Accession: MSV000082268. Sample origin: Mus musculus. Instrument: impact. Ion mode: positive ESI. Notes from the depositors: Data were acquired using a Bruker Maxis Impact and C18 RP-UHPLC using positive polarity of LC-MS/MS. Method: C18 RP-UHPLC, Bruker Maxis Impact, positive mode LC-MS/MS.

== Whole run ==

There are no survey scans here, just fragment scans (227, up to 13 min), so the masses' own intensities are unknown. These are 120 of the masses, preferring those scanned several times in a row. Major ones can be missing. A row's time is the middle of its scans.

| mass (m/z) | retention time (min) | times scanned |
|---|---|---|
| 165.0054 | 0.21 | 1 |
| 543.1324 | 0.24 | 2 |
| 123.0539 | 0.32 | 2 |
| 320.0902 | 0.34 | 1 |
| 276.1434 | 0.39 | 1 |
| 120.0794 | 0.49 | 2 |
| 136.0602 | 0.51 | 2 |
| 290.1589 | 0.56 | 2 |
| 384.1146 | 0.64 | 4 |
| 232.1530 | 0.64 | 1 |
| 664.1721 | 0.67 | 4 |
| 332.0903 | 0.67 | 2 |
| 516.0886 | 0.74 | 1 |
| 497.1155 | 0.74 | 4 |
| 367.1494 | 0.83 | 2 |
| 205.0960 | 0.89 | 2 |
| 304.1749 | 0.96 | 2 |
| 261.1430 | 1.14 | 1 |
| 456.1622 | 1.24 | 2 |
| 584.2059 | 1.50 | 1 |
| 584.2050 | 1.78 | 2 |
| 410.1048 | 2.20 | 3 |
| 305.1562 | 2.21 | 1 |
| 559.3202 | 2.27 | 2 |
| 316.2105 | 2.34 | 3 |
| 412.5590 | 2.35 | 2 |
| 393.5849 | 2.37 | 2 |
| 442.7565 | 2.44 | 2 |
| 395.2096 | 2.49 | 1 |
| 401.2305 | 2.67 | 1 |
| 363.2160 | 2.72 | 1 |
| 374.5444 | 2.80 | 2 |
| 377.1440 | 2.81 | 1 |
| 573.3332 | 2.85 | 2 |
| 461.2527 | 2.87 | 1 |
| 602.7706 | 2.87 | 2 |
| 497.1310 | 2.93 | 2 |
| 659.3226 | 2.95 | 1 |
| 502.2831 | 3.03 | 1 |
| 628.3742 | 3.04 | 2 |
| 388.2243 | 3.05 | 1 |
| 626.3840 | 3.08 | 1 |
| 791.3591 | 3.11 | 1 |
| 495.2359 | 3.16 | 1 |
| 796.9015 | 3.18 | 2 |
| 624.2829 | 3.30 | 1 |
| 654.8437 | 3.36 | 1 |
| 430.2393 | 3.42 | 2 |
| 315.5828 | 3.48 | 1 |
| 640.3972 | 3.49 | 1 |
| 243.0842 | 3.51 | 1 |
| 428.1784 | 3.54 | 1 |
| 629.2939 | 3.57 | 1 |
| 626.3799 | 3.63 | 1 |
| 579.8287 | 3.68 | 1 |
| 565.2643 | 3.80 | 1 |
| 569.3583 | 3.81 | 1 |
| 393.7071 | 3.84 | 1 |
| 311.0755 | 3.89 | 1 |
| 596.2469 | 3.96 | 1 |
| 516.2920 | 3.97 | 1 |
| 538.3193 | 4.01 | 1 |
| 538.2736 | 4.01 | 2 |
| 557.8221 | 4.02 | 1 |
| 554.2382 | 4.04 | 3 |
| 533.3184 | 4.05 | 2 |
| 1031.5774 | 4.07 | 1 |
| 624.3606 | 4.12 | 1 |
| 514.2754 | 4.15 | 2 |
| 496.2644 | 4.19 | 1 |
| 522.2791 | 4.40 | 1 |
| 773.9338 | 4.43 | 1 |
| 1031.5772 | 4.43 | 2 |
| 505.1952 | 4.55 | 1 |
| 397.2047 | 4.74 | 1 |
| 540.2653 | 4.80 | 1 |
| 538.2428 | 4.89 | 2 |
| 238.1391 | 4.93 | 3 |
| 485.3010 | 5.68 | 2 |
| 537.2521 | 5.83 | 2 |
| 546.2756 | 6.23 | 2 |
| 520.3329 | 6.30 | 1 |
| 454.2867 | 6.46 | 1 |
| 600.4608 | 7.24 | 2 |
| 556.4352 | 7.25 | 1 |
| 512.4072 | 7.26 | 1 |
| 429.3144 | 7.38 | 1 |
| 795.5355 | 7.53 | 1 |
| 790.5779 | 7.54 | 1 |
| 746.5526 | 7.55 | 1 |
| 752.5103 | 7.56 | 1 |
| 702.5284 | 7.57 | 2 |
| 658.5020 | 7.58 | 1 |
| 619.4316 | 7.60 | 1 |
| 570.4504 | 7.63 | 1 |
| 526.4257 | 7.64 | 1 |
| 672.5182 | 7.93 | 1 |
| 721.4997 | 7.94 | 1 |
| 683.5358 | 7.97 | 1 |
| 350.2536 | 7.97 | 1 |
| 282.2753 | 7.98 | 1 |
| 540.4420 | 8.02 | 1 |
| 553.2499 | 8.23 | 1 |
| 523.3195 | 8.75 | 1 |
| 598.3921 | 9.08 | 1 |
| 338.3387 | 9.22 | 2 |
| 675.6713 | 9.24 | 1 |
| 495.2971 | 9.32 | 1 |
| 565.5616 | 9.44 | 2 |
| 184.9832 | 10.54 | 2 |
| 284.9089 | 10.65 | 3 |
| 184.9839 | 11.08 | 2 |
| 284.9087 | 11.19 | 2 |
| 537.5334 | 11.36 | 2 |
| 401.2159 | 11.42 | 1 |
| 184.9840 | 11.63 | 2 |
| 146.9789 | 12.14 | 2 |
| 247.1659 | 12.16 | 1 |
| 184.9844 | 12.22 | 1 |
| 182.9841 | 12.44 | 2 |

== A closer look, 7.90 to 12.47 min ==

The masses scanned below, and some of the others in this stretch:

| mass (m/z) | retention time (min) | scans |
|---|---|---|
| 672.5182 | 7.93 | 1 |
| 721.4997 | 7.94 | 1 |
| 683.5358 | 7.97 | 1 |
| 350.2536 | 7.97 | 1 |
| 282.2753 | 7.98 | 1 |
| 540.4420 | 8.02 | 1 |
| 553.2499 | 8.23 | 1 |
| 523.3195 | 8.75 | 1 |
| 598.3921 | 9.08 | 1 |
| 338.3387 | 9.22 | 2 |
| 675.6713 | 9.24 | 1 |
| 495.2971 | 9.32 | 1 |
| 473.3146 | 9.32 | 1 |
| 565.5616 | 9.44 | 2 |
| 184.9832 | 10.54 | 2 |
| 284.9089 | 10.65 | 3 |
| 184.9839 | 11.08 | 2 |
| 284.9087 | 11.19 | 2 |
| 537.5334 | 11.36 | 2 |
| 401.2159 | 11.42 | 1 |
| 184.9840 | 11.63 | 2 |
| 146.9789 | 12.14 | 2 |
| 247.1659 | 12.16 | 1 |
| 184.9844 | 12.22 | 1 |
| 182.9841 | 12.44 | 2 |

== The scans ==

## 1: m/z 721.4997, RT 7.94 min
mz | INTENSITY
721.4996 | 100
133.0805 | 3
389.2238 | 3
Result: Tentative composition C38H75KNaO8+. This ion alone may not settle the call.

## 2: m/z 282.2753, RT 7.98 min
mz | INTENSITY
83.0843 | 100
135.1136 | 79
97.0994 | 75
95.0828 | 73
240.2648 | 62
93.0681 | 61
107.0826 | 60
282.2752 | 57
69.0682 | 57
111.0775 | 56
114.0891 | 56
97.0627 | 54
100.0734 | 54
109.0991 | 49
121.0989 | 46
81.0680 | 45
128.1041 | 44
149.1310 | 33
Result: Low-mass fragments fit 97.0994 C7H13+, 69.0682 C5H9+. No formula scored well. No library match.

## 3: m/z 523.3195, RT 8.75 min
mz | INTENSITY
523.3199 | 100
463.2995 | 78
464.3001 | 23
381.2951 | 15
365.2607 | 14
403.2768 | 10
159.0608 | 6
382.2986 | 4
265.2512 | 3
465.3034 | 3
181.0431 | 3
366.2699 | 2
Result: Tentatively 2,3-diacetyloxypropyl 12-acetyloxyoctadecanoate, CCCCCCC(CCCCCCCCCCC(=O)OCC(COC(C)=O)OC(C)=O)OC(C)=O or a related isomer (C27H48O8, [M+Na]+).
Structure candidates for C27H48O8 [M+Na]+, most likely first: 2,3-diacetyloxypropyl 12-acetyloxyoctadecanoate, CCCCCCC(CCCCCCCCCCC(=O)OCC(COC(C)=O)OC(C)=O)OC(C)=O (0.37); 1,3-diacetyloxypropan-2-yl 12-acetyloxyoctadecanoate, CCCCCCC(CCCCCCCCCCC(=O)OC(COC(C)=O)COC(C)=O)OC(C)=O (0.07); CCCCCCCC(CCCCCCCCCC(=O)OCC(COC(C)=O)OC(C)=O)OC(C)=O (0.06); 2,3-diacetyloxypropyl 3-acetyloxyoctadecanoate, CCCCCCCCCCCCCCCC(CC(=O)OCC(COC(C)=O)OC(C)=O)OC(C)=O (0.03); other (0.47)
Peak formulas, by exact mass: m/z 159.0608 C5H12NaO4+; m/z 265.2512 C18H33O+; m/z 365.2607 C20H38NaO4+ loss of C7H10O4; m/z 403.2768 C23H40NaO4+ loss of C4H8O4; m/z 463.2995 C25H44NaO6+ loss of C2H4O2; m/z 523.3199 precursor

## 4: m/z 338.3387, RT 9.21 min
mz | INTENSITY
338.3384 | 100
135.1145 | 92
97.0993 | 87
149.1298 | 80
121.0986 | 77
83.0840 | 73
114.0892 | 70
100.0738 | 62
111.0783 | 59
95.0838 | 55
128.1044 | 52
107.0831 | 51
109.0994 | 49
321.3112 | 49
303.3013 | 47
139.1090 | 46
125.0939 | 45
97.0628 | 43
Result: Losses from the precursor: NH3 to 321.3112. Low-mass fragments fit 97.0993 C7H13+, 83.0840 C6H11+. No formula scored well. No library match.

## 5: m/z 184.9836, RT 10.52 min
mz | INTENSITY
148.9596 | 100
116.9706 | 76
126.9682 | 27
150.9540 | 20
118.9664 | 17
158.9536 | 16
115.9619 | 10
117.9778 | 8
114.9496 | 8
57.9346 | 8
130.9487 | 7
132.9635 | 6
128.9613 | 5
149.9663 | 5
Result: Reads as inorganic or metal-containing ion.

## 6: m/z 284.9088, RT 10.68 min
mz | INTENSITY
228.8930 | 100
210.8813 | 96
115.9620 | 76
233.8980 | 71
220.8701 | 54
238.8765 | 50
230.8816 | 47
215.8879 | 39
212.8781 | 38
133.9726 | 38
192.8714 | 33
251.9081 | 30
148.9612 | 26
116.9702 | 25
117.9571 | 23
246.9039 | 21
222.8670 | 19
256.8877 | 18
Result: Reads as inorganic or metal-containing ion.

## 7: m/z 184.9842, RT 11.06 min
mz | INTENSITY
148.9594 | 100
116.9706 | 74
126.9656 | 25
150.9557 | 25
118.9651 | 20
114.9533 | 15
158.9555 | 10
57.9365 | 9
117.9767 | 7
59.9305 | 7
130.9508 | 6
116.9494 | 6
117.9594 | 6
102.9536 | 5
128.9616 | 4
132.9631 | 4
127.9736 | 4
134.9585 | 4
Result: Reads as inorganic or metal-containing ion.

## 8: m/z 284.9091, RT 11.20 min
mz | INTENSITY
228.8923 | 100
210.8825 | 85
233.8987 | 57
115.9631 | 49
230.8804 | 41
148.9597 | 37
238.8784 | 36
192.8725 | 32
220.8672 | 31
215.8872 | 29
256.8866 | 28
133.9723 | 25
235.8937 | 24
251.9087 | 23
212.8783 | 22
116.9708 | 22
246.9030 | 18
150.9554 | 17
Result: Reads as inorganic or metal-containing ion.

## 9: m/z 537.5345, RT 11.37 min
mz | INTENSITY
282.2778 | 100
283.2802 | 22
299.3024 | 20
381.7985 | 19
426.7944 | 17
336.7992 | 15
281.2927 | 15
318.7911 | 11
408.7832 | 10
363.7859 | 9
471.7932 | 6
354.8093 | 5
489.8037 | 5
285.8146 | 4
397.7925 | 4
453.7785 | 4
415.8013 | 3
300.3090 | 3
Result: Tentatively N-[2-(hexadecanoylamino)ethyl]hexadecanamide, CCCCCCCCCCCCCCCC(=O)NCCNC(=O)CCCCCCCCCCCCCCC or a related isomer (C34H68N2O2, [M+H]+). Likely class: Fatty Acyls.
Peak formulas, by exact mass: m/z 281.2927 C18H37N2+; m/z 282.2778 C18H36NO+; m/z 299.3024 C18H39N2O+

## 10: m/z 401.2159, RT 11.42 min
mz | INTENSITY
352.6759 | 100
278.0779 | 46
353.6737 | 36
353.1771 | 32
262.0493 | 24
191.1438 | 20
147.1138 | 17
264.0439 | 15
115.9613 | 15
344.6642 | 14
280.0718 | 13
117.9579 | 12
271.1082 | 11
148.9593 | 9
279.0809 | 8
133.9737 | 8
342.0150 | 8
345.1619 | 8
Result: Reads as metal adduct ion.

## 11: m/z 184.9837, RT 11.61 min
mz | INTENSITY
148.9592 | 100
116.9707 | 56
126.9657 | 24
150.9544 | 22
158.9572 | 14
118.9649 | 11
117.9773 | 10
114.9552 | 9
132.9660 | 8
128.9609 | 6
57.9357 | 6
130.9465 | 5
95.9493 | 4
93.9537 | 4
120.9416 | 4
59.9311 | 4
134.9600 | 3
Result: Reads as inorganic or metal-containing ion.

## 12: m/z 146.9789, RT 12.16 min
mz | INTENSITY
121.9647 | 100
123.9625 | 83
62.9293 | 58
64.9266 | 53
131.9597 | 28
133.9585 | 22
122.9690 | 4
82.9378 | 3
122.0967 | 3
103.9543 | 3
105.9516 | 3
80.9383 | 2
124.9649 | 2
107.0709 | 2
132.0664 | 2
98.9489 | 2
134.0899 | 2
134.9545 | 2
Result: Reads as inorganic or metal-containing ion.

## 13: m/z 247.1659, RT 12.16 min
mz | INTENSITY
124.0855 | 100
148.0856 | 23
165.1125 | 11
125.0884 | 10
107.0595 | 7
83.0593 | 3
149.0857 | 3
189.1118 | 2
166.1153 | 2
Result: Tentative composition C12H19N6+.
Peak formulas, by exact mass: m/z 107.0595 C6H7N2+ loss of C6H12N4; m/z 124.0855 C6H10N3+ loss of C6H9N3; m/z 148.0856 C8H10N3+ loss of C4H9N3; m/z 165.1125 C8H13N4+ loss of C4H6N2

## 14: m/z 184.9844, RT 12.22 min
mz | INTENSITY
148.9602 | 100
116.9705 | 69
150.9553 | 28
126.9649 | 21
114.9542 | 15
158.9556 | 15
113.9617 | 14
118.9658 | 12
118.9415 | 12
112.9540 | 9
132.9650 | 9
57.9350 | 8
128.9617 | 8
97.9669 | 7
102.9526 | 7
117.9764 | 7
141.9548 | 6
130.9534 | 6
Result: Reads as inorganic or metal-containing ion.

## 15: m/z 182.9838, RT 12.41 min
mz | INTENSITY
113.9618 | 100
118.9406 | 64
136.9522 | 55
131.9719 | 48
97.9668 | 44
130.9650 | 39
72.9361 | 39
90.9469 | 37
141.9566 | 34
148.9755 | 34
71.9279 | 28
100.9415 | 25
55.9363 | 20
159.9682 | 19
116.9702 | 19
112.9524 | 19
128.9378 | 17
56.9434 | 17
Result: Reads as inorganic or metal-containing ion.

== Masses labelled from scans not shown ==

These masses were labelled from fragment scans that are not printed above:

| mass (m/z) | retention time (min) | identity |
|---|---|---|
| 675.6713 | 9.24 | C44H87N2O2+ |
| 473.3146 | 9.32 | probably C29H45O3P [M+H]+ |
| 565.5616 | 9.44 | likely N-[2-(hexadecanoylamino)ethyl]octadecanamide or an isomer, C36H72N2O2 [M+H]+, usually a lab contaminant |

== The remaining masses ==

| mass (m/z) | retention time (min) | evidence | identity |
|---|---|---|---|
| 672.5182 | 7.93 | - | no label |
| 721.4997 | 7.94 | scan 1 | tentatively C38H75KNaO8+ |
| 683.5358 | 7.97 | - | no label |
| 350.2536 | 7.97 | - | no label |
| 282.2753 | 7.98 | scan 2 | no label |
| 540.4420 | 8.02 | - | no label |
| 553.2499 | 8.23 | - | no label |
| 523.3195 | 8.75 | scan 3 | tentatively 2,3-diacetyloxypropyl 12-acetyloxyoctadecanoate or an isomer, C27H48O8 [M+Na]+ |
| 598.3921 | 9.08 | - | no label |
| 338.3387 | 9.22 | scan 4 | no label |
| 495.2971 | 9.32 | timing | probably [M+Na]+ of the molecule that gives 473.3146 (C29H45O3P) |
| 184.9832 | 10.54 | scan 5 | probably an inorganic or metal-containing ion |
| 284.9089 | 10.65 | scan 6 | probably an inorganic or metal-containing ion |
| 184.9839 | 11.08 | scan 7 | probably an inorganic or metal-containing ion |
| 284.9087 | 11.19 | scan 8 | probably an inorganic or metal-containing ion |
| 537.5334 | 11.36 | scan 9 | tentatively N-[2-(hexadecanoylamino)ethyl]hexadecanamide or an isomer, C34H68N2O2 [M+H]+, usually a lab contaminant |
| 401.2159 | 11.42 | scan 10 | probably a metal adduct ion |
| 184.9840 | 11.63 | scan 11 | probably an inorganic or metal-containing ion |
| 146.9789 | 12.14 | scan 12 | probably an inorganic or metal-containing ion |
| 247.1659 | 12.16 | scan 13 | tentatively C12H19N6+ |
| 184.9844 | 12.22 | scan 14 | probably an inorganic or metal-containing ion |
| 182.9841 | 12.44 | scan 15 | probably an inorganic or metal-containing ion |

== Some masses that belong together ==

- At 9.32 min, 2 masses probably come from one molecule, C29H45O3P: 473.3146 [M+H]+ and 495.2971 [M+Na]+.